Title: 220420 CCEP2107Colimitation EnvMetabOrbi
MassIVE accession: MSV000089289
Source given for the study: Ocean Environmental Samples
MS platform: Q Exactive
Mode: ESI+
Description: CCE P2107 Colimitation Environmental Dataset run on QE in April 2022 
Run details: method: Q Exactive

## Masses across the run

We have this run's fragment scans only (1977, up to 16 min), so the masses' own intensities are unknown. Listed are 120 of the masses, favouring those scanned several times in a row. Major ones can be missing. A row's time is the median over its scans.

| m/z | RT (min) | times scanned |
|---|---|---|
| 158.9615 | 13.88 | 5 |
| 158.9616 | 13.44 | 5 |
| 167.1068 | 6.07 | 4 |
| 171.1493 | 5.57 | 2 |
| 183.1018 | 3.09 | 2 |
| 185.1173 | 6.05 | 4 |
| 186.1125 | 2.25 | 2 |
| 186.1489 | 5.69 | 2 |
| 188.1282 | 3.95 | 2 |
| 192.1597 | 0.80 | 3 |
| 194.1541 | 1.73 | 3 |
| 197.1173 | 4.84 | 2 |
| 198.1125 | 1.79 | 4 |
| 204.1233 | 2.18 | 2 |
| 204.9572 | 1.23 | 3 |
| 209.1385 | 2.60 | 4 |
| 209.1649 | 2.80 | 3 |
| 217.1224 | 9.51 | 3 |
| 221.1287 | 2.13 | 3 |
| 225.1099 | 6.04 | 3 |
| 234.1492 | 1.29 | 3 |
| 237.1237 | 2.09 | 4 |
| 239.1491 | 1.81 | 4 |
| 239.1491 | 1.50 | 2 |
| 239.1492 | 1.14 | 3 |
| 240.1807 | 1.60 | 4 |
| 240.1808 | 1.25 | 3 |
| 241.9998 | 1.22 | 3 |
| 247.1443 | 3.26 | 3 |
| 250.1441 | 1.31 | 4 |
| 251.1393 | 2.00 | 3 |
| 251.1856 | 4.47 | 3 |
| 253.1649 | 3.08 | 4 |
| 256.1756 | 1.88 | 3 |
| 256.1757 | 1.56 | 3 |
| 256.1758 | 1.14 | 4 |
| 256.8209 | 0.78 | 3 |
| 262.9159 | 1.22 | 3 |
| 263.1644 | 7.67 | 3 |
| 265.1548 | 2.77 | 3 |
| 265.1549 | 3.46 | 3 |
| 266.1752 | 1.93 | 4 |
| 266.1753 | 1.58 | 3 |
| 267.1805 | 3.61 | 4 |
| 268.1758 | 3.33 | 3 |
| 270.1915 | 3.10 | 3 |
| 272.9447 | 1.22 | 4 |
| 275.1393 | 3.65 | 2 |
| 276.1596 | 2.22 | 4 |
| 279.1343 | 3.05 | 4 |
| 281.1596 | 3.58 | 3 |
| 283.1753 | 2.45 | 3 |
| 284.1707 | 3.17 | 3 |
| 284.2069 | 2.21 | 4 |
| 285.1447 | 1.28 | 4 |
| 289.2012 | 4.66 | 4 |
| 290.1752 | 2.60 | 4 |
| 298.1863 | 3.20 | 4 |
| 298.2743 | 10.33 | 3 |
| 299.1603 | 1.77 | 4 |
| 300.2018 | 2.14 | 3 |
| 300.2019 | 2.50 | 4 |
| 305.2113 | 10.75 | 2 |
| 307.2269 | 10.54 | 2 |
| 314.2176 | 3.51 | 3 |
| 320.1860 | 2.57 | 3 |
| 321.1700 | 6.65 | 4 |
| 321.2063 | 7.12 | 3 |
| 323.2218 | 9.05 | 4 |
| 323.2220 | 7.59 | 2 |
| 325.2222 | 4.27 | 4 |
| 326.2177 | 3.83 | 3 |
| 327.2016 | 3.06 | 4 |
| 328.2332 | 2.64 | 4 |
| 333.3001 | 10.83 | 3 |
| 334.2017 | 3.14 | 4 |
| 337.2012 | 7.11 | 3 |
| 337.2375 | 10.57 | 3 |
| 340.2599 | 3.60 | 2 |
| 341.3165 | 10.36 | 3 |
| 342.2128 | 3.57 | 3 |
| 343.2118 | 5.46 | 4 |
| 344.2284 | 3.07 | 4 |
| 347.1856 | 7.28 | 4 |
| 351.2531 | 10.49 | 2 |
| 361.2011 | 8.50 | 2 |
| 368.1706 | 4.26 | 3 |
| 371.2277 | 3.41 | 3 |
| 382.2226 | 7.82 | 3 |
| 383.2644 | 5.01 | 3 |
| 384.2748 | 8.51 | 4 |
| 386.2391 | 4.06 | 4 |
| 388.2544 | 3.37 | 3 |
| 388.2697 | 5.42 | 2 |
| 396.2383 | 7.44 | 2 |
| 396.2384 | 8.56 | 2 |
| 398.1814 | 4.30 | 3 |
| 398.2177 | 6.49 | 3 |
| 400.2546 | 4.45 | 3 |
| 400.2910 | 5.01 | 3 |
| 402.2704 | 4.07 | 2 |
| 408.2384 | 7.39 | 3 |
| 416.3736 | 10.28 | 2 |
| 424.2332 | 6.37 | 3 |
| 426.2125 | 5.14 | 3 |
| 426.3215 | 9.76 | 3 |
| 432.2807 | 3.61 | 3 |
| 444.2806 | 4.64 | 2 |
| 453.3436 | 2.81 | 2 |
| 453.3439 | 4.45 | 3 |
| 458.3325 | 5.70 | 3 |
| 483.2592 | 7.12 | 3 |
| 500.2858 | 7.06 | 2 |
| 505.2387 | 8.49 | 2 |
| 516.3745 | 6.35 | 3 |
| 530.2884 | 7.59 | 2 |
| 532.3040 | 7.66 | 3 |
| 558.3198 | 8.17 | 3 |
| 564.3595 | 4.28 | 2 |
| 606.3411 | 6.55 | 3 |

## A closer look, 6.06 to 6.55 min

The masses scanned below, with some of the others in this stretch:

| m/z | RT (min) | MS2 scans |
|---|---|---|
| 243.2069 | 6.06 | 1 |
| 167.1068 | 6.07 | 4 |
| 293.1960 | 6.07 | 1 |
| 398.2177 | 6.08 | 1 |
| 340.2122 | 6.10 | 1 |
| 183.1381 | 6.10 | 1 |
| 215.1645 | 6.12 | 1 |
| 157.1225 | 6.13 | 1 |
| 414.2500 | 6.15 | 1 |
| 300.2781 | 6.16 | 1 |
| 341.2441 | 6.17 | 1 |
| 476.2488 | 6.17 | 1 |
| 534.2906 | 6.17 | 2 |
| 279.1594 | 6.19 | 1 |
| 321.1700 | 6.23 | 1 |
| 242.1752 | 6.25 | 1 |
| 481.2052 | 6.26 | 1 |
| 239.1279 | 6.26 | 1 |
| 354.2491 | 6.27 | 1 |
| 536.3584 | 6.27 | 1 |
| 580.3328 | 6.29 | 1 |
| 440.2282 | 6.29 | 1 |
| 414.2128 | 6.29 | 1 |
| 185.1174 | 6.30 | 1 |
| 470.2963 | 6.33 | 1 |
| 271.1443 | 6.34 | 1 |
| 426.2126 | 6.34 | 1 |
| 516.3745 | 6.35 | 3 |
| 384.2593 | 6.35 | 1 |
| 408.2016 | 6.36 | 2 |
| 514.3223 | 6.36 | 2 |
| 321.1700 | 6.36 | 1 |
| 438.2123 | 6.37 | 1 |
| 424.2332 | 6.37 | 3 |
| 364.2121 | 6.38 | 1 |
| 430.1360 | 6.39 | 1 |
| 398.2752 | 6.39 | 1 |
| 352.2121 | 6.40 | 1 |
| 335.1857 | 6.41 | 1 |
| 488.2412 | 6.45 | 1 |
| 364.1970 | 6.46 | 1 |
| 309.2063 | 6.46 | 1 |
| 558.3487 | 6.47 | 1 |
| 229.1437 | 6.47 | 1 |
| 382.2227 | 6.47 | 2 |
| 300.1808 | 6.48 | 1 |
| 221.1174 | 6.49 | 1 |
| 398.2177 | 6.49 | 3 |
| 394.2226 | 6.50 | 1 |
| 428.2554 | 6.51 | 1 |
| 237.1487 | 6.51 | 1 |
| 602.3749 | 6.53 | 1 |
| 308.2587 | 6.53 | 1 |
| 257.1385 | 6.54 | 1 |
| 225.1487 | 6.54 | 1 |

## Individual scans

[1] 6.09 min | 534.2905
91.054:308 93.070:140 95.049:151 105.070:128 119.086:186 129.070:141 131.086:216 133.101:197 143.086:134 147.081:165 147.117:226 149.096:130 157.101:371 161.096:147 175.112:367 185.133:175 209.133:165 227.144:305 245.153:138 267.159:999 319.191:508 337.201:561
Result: Likely formula C25H40O11 ([M+NH4]+, ion C25H44NO11+).
Peak assignments:
- 337.201: C19H29O5+
- 267.159: C15H23O4+
- 245.153: C16H21O2+
- 209.133: C16H17+
- 185.133: C14H17+
- 175.112: C12H15O+
- 161.096: C11H13O+
- 157.101: C12H13+
- 149.096: C10H13O+
- 147.117: C11H15+
- 147.081: C10H11O+
- 143.086: C11H11+
- 133.101: C10H13+
- 131.086: C10H11+
- 129.070: C10H9+
- 119.086: C9H11+
- 105.070: C8H9+
- 95.049: C6H7O+
- 93.070: C7H9+
- 91.054: C7H7+

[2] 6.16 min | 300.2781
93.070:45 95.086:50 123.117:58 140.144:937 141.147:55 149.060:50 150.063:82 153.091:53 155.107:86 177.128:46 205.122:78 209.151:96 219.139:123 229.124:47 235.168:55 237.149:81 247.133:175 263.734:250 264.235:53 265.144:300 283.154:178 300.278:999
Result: Low-mass fragments fit 95.086 C7H11+.

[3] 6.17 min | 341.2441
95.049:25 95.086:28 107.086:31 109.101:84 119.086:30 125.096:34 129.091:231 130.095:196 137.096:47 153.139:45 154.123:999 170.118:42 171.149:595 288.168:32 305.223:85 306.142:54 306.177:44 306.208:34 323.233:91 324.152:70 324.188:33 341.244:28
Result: Likely formula C18H32N2O4 ([M+H]+, ion C18H33N2O4+).
Peak assignments:
- 341.244: precursor
- 323.233: C18H31N2O3+ loss of H2O
- 305.223: C18H29N2O2+ loss of 2 H2O
- 171.149: C9H19N2O+
- 170.118: C9H16NO2+
- 154.123: C9H16NO+
- 153.139: C9H17N2+
- 137.096: C9H13O+
- 129.091: C7H13O2+
- 109.101: C8H13+

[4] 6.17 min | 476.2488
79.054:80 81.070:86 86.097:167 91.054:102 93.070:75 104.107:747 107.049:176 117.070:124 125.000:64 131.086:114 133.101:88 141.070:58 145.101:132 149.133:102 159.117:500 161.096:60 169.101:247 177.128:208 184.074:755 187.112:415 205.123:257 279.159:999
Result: Low-mass fragments fit 169.101 C13H13+, 159.117 C12H15+, 149.133 C11H17+, 145.101 C11H13+, 141.070 C11H9+, 133.101 C10H13+, 131.086 C10H11+, 117.070 C9H9+, 107.049 C7H7O+, 104.107 C5H14NO+, 93.070 C7H9+, 91.054 C7H7+, 86.097 C5H12N+, 81.070 C6H9+, 79.054 C6H7+. Possible markers: 104.107 (choline).

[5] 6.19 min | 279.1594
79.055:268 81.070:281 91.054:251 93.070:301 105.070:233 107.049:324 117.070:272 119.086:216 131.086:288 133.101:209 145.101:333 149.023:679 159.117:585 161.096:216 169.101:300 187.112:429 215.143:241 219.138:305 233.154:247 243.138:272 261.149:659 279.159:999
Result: The ion is C16H23O4+.
Peak assignments:
- 279.159: precursor
- 261.149: C16H21O3+ loss of H2O
- 243.138: C16H19O2+ loss of 2 H2O
- 233.154: C15H21O2+ loss of CH2O2
- 219.138: C14H19O2+ loss of C2H4O2
- 215.143: C15H19O+ loss of CH2O2 + H2O
- 187.112: C13H15O+ loss of C3H8O3
- 169.101: C13H13+
- 161.096: C11H13O+
- 159.117: C12H15+
- 149.023: C8H5O3+
- 145.101: C11H13+
- 133.101: C10H13+
- 131.086: C10H11+
- 119.086: C9H11+
- 117.070: C9H9+
- 107.049: C7H7O+
- 105.070: C8H9+
- 93.070: C7H9+
- 91.054: C7H7+
- 81.070: C6H9+
- 79.055: C6H7+

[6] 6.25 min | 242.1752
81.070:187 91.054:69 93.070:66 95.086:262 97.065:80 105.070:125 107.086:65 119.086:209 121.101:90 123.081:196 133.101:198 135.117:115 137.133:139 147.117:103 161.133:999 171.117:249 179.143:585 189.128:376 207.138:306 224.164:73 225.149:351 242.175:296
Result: The ion is C13H24NO3+.
Peak assignments:
- 242.175: precursor
- 225.149: C13H21O3+ loss of NH3
- 224.164: C13H22NO2+ loss of H2O
- 207.138: C13H19O2+ loss of H2O + NH3
- 189.128: C13H17O+ loss of 2 H2O + NH3
- 179.143: C12H19O+ loss of CH5NO2
- 171.117: C13H15+
- 161.133: C12H17+
- 147.117: C11H15+
- 137.133: C10H17+
- 135.117: C10H15+
- 133.101: C10H13+
- 123.081: C8H11O+
- 121.101: C9H13+
- 119.086: C9H11+
- 107.086: C8H11+
- 105.070: C8H9+
- 97.065: C6H9O+
- 95.086: C7H11+
- 93.070: C7H9+
- 91.054: C7H7+
- 81.070: C6H9+

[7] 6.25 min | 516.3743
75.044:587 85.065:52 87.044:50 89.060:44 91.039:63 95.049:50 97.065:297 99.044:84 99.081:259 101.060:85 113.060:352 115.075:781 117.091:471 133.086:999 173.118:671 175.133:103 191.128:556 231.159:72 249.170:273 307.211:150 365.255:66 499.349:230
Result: Likely formula C24H50O10 ([M+NH4]+, ion C24H54NO10+).
Peak assignments:
- 499.349: C24H51O10+ loss of NH3
- 249.170: C12H25O5+
- 231.159: C12H23O4+
- 191.128: C9H19O4+
- 175.133: C9H19O3+
- 173.118: C9H17O3+
- 133.086: C6H13O3+
- 117.091: C6H13O2+
- 115.075: C6H11O2+
- 113.060: C6H9O2+
- 101.060: C5H9O2+
- 99.081: C6H11O+
- 99.044: C5H7O2+
- 97.065: C6H9O+
- 95.049: C6H7O+
- 91.039: C3H7O3+
- 89.060: C4H9O2+
- 87.044: C4H7O2+
- 85.065: C5H9O+
- 75.044: C3H7O2+

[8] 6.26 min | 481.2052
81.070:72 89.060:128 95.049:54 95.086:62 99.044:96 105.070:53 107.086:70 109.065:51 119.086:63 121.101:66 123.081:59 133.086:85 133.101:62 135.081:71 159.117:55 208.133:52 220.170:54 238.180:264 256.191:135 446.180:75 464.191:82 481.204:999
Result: Low-mass fragments fit 159.117 C12H15+, 135.081 C9H11O+, 133.101 C10H13+, 133.086 C6H13O3+, 123.081 C8H11O+, 121.101 C9H13+, 119.086 C9H11+, 109.065 C7H9O+, 107.086 C8H11+, 105.070 C8H9+, 99.044 C5H7O2+, 95.086 C7H11+, 95.049 C6H7O+, 89.060 C4H9O2+, 81.070 C6H9+. Possible markers: 133.086 (polyethylene glycol unit), 89.060 (polyethylene glycol unit).

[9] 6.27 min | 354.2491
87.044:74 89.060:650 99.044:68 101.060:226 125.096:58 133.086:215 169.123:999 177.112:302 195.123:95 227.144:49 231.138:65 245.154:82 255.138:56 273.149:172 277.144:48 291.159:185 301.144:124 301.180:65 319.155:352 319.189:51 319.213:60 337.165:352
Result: Likely formula C16H32O7 ([M+NH4]+, ion C16H36NO7+).
Peak assignments:
- 195.123: C8H19O5+
- 177.112: C8H17O4+
- 169.123: C10H17O2+
- 133.086: C6H13O3+
- 125.096: C8H13O+
- 101.060: C5H9O2+
- 99.044: C5H7O2+
- 89.060: C4H9O2+
- 87.044: C4H7O2+

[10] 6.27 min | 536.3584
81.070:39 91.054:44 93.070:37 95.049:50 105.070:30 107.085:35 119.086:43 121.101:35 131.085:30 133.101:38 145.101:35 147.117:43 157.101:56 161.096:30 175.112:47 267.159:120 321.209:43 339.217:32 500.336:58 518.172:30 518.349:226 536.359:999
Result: The ion is C30H50NO7+.
Peak assignments:
- 536.359: precursor
- 518.349: C30H48NO6+ loss of H2O
- 500.336: C30H46NO5+ loss of 2 H2O
- 339.217: C19H31O5+
- 267.159: C15H23O4+
- 175.112: C12H15O+
- 161.096: C11H13O+
- 157.101: C12H13+
- 147.117: C11H15+
- 145.101: C11H13+
- 133.101: C10H13+
- 131.085: C10H11+
- 121.101: C9H13+
- 119.086: C9H11+
- 107.085: C8H11+
- 105.070: C8H9+
- 95.049: C6H7O+
- 93.070: C7H9+
- 91.054: C7H7+
- 81.070: C6H9+

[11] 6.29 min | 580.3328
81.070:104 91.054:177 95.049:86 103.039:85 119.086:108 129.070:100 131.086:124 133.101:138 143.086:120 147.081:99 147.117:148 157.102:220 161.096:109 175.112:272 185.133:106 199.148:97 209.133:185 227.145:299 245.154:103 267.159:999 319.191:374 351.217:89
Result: Best ion formula, uncertain: C27H50NO12+.
Peak assignments:
- 267.159: C15H23O4+
- 245.154: C16H21O2+
- 209.133: C16H17+
- 199.148: C15H19+
- 185.133: C14H17+
- 175.112: C12H15O+
- 161.096: C11H13O+
- 157.102: C12H13+
- 147.117: C11H15+
- 147.081: C10H11O+
- 143.086: C11H11+
- 133.101: C10H13+
- 131.086: C10H11+
- 129.070: C10H9+
- 119.086: C9H11+
- 103.039: C4H7O3+
- 95.049: C6H7O+
- 91.054: C7H7+
- 81.070: C6H9+

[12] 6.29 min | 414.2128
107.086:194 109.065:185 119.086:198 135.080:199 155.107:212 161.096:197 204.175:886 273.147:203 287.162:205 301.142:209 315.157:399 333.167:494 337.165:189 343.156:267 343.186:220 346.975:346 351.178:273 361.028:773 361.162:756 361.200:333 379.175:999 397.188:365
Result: The ion is C20H32NO8+. A better scan would help confirm this.

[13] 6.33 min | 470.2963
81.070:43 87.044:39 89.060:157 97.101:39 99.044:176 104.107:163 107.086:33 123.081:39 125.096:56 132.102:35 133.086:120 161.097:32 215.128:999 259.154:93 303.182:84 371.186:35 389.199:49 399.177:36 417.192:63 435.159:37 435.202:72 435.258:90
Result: Likely formula C21H40O10 ([M+NH4]+, ion C21H44NO10+).
Peak assignments:
- 435.258: C21H39O9+ loss of H2O + NH3
- 215.128: C11H19O4+
- 133.086: C6H13O3+
- 125.096: C8H13O+
- 99.044: C5H7O2+
- 89.060: C4H9O2+
- 81.070: C6H9+

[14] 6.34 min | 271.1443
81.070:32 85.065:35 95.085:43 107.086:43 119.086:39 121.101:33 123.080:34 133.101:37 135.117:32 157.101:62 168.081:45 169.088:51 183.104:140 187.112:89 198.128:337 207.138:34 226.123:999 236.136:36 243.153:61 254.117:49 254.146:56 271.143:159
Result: Likely formula C16H18N2O2 ([M+H]+, ion C16H19N2O2+).
Possible structures for C16H18N2O2 [M+H]+ (probability):
- CC1=CC(C)(C)N2C(=O)C(NC=O)c3cc(C)cc1c32 7%
- CC(=CCc1ccc2c(c1)NC(=O)C2=C(C)C)C(N)=O 7%
- CC1=CC(C)(C)N2C(=O)C(NC=O)c3c(C)ccc1c32 7%
- other 79%
Peak assignments:
- 271.143: precursor
- 226.123: C15H16NO+ loss of CH3NO
- 198.128: C14H16N+ loss of C2H3NO2
- 187.112: C13H15O+ loss of C3H4N2O
- 183.104: C13H13N+•
- 168.081: C12H10N+
- 157.101: C12H13+
- 107.086: C8H11+
- 95.085: C7H11+

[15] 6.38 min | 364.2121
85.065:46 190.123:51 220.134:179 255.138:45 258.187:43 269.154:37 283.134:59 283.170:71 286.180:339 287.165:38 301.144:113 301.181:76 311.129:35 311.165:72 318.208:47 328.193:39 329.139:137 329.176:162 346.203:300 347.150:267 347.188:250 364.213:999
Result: The ion is C20H30NO5+.

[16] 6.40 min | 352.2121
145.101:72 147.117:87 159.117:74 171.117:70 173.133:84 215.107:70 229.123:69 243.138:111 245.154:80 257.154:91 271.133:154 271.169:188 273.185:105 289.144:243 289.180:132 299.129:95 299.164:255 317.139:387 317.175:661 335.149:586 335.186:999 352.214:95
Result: Likely formula C19H26O5 ([M+NH4]+, ion C19H30NO5+).
Peak assignments:
- 352.214: precursor
- 335.186: C19H27O5+ loss of NH3
- 317.175: C19H25O4+ loss of H2O + NH3
- 299.164: C19H23O3+ loss of 2 H2O + NH3
- 289.180: C18H25O3+ loss of CH5NO2
- 289.144: C17H21O4+
- 273.185: C18H25O2+ loss of CH5NO3
- 271.169: C18H23O2+
- 271.133: C17H19O3+
- 257.154: C17H21O2+
- 245.154: C16H21O2+
- 243.138: C16H19O2+
- 173.133: C13H17+
- 171.117: C13H15+
- 159.117: C12H15+
- 147.117: C11H15+
- 145.101: C11H13+

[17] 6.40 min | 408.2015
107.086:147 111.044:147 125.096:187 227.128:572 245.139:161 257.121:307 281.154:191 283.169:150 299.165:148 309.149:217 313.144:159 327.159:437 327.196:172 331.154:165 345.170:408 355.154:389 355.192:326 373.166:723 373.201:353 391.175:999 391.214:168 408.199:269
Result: The ion is C21H30NO7+.
Peak assignments:
- 408.199: precursor
- 391.175: C21H27O7+ loss of NH3
- 355.154: C21H23O5+ loss of 2 H2O + NH3
- 345.170: C20H25O5+ loss of CH5NO2
- 331.154: C19H23O5+ loss of C2H7NO2
- 327.159: C20H23O4+
- 313.144: C19H21O4+
- 309.149: C20H21O3+
- 299.165: C19H23O3+
- 283.169: C19H23O2+
- 281.154: C19H21O2+
- 257.121: C19H15N+•
- 245.139: C12H21O5+
- 227.128: C12H19O4+
- 125.096: C8H13O+
- 111.044: C6H7O2+
- 107.086: C8H11+

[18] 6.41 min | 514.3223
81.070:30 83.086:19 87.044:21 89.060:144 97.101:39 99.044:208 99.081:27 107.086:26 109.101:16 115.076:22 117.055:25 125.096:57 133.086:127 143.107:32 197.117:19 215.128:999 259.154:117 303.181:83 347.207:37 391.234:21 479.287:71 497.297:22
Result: Likely formula C23H44O11 ([M+NH4]+, ion C23H48NO11+).
Peak assignments:
- 479.287: C23H43O10+ loss of H2O + NH3
- 259.154: C13H23O5+
- 215.128: C11H19O4+
- 133.086: C6H13O3+
- 125.096: C8H13O+
- 99.044: C5H7O2+
- 89.060: C4H9O2+

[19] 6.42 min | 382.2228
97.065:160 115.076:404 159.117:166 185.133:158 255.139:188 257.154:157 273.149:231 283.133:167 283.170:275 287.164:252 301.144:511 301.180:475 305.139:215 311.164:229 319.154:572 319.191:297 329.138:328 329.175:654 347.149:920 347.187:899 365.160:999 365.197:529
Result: Likely formula C20H28O6 ([M+NH4]+, ion C20H32NO6+).
Peak assignments:
- 365.197: C20H29O6+ loss of NH3
- 347.187: C20H27O5+ loss of H2O + NH3
- 329.175: C20H25O4+ loss of 2 H2O + NH3
- 319.191: C19H27O4+ loss of CH5NO2
- 319.154: C18H23O5+
- 311.164: C20H23O3+
- 305.139: C17H21O5+
- 301.180: C19H25O3+
- 301.144: C18H21O4+
- 287.164: C18H23O3+
- 283.170: C19H23O2+
- 283.133: C18H19O3+
- 273.149: C17H21O3+
- 257.154: C17H21O2+
- 255.139: C17H19O2+
- 185.133: C14H17+
- 159.117: C12H15+
- 115.076: C6H11O2+
- 97.065: C6H9O+

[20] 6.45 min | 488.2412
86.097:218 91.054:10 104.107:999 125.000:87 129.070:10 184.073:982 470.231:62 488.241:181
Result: Formula candidates: C23H39NO8P+ 0.87; C28H35NNaO5+ 0.09. The first would be C23H38NO8P as [M+H]+. If C23H39NO8P+: assigned ions: 470.231 C23H37NO7P+, 184.073 C5H15NO4P+, 125.000 C2H6O4P+, 104.107 C5H14NO+, 86.097 C5H12N+.

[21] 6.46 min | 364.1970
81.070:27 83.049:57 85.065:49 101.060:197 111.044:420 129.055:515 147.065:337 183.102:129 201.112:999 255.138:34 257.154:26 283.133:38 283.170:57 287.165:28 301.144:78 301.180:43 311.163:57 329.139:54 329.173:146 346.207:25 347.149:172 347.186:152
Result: Likely formula C16H26O8 ([M+NH4]+, ion C16H30NO8+).
Possible structures for C16H26O8 [M+NH4]+ (probability):
- 6-[4-(5-carboxypentanoyloxy)butoxy]-6-oxohexanoic acid, O=C(O)CCCCC(=O)OCCCCOC(=O)CCCCC(=O)O 37%
- 6-[3-(5-carboxypentanoyloxy)butoxy]-6-oxohexanoic acid, CC(CCOC(=O)CCCCC(=O)O)OC(=O)CCCCC(=O)O 10%
- other 53%
Peak assignments:
- 201.112: C10H17O4+
- 183.102: C10H15O3+
- 147.065: C6H11O4+
- 129.055: C6H9O3+
- 111.044: C6H7O2+
- 101.060: C5H9O2+
- 85.065: C5H9O+
- 83.049: C5H7O+

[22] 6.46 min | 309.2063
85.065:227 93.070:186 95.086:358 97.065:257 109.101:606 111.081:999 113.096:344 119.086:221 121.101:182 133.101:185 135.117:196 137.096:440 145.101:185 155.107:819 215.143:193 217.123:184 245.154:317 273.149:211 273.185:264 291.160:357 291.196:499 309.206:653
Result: The ion is C18H29O4+.
Peak assignments:
- 309.206: precursor
- 291.196: C18H27O3+ loss of H2O
- 273.185: C18H25O2+ loss of 2 H2O
- 245.154: C16H21O2+
- 215.143: C15H19O+
- 155.107: C9H15O2+
- 145.101: C11H13+
- 137.096: C9H13O+
- 135.117: C10H15+
- 133.101: C10H13+
- 121.101: C9H13+
- 119.086: C9H11+
- 113.096: C7H13O+
- 111.081: C7H11O+
- 109.101: C8H13+
- 97.065: C6H9O+
- 95.086: C7H11+
- 93.070: C7H9+
- 85.065: C5H9O+

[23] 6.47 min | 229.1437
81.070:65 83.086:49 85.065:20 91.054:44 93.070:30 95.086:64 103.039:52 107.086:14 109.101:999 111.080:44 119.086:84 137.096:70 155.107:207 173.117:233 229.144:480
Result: Likely formula C12H20O4 ([M+H]+, ion C12H21O4+).
Peak assignments:
- 229.144: precursor
- 173.117: C9H17O3+ loss of C3H4O
- 155.107: C9H15O2+ loss of C3H6O2
- 137.096: C9H13O+ loss of C3H8O3
- 119.086: C9H11+
- 111.080: C7H11O+
- 109.101: C8H13+
- 103.039: C4H7O3+
- 95.086: C7H11+
- 91.054: C7H7+
- 83.086: C6H11+
- 81.070: C6H9+

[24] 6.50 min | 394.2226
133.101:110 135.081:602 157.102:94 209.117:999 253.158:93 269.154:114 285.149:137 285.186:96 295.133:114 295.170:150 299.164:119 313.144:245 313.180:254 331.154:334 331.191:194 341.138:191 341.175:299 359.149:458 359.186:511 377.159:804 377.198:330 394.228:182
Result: [M+NH4]+ of C21H28O6; probably Bisphenol A bis(2,3-dihydroxypropyl) ether, CC(C)(c1ccc(OCC(O)CO)cc1)c1ccc(OCC(O)CO)cc1 or a near isomer.
Possible structures for C21H28O6 [M+NH4]+ (probability):
- Bisphenol A bis(2,3-dihydroxypropyl) ether, CC(C)(c1ccc(OCC(O)CO)cc1)c1ccc(OCC(O)CO)cc1 44%
- other 56%
Peak assignments:
- 394.228: precursor
- 359.186: C21H27O5+ loss of H2O + NH3
- 341.175: C21H25O4+ loss of 2 H2O + NH3
- 331.191: C20H27O4+ loss of CH5NO2
- 331.154: C19H23O5+
- 313.180: C20H25O3+
- 313.144: C19H21O4+
- 299.164: C19H23O3+
- 295.170: C20H23O2+
- 295.133: C19H19O3+
- 285.186: C19H25O2+
- 285.149: C18H21O3+
- 269.154: C18H21O2+
- 253.158: C18H21O+
- 209.117: C12H17O3+
- 157.102: C12H13+
- 135.081: C9H11O+
- 133.101: C10H13+

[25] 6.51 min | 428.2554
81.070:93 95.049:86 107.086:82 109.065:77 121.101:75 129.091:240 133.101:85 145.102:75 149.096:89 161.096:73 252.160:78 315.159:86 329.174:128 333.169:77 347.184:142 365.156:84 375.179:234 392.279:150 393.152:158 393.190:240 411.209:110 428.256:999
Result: Neutral losses: HCl to 392.279. Low-mass fragments fit 149.096 C10H13O+, 145.102 C11H13+, 133.101 C10H13+, 129.091 C7H13O2+, 121.101 C9H13+, 109.065 C7H9O+, 107.086 C8H11+, 95.049 C6H7O+, 81.070 C6H9+.

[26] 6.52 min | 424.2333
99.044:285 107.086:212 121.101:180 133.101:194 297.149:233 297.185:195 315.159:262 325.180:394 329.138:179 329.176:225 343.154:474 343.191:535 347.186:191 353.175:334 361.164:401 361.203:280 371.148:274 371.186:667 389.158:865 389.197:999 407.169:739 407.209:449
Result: Likely formula C22H30O7 ([M+NH4]+, ion C22H34NO7+).
Peak assignments:
- 389.197: C22H29O6+ loss of H2O + NH3
- 371.186: C22H27O5+ loss of 2 H2O + NH3
- 361.164: C20H25O6+
- 353.175: C22H25O4+
- 347.186: C20H27O5+ loss of C2H7NO2
- 343.191: C21H27O4+
- 343.154: C20H23O5+
- 329.176: C20H25O4+
- 329.138: C19H21O5+
- 325.180: C21H25O3+
- 315.159: C19H23O4+
- 297.185: C20H25O2+
- 297.149: C19H21O3+
- 133.101: C10H13+
- 121.101: C9H13+
- 107.086: C8H11+
- 99.044: C5H7O2+

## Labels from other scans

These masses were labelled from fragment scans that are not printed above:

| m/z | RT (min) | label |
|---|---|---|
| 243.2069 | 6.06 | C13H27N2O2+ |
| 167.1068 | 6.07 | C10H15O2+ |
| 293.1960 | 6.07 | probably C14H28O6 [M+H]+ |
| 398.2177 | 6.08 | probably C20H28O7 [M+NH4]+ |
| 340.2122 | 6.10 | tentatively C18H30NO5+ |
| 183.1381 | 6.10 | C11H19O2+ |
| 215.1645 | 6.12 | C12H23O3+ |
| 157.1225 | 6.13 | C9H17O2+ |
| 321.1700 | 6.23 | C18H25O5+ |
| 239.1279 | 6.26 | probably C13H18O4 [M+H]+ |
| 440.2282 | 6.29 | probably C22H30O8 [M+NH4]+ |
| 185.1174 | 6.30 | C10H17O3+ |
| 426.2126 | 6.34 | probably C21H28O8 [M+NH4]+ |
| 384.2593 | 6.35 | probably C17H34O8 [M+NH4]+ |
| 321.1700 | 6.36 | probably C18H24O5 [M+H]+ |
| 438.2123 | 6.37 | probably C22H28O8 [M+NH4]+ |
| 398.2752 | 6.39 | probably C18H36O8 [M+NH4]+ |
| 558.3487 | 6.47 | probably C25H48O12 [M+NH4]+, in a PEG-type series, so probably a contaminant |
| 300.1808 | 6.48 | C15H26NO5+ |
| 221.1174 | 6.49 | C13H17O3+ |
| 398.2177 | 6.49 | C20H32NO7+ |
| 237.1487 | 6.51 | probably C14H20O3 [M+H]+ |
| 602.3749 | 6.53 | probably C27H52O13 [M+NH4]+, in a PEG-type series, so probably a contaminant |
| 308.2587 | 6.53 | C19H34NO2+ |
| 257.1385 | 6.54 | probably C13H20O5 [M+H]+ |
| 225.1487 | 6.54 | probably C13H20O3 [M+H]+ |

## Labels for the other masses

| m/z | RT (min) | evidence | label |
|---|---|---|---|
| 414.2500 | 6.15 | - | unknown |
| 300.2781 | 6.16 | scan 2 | unknown |
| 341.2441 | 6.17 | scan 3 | probably C18H32N2O4 [M+H]+ |
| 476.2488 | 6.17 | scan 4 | unknown |
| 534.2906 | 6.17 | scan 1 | probably C25H40O11 [M+NH4]+ |
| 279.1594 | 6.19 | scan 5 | C16H23O4+ |
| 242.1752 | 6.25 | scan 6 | C13H24NO3+ |
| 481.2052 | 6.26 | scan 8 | unknown |
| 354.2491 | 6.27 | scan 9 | probably C16H32O7 [M+NH4]+ |
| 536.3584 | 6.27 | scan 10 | C30H50NO7+ |
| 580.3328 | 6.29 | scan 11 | tentatively C27H50NO12+ |
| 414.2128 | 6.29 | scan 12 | probably C20H32NO8+ |
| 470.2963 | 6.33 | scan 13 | probably C21H40O10 [M+NH4]+, in a PEG-type series, so probably a contaminant |
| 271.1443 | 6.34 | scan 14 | probably C16H18N2O2 [M+H]+ |
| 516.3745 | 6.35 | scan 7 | probably C24H50O10 [M+NH4]+ |
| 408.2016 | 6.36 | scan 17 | C21H30NO7+ |
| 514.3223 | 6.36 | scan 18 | probably C23H44O11 [M+NH4]+, in a PEG-type series, so probably a contaminant |
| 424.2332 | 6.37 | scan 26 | probably C22H30O7 [M+NH4]+ |
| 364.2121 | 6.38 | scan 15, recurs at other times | probably C20H30NO5+ (perhaps background, or a peak's tail) |
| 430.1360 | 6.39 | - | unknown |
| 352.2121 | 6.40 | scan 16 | probably C19H26O5 [M+NH4]+ |
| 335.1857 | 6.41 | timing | probably [M+H]+ of the molecule that gives 352.2121 (C19H26O5) |
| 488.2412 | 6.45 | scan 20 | unknown |
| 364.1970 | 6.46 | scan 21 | probably C16H26O8 [M+NH4]+ |
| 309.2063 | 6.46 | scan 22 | C18H29O4+ |
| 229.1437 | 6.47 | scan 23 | probably C12H20O4 [M+H]+ |
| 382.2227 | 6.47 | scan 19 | probably C20H28O6 [M+NH4]+ |
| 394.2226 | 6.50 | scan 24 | likely Bisphenol A bis(2,3-dihydroxypropyl) ether or an isomer, C21H28O6 [M+NH4]+, usually a lab contaminant |
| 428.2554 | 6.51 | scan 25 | unknown |

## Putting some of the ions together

- At 6.40 min, 2 masses probably come from one molecule, C19H26O5: 352.2121 [M+NH4]+ and 335.1857 [M+H]+.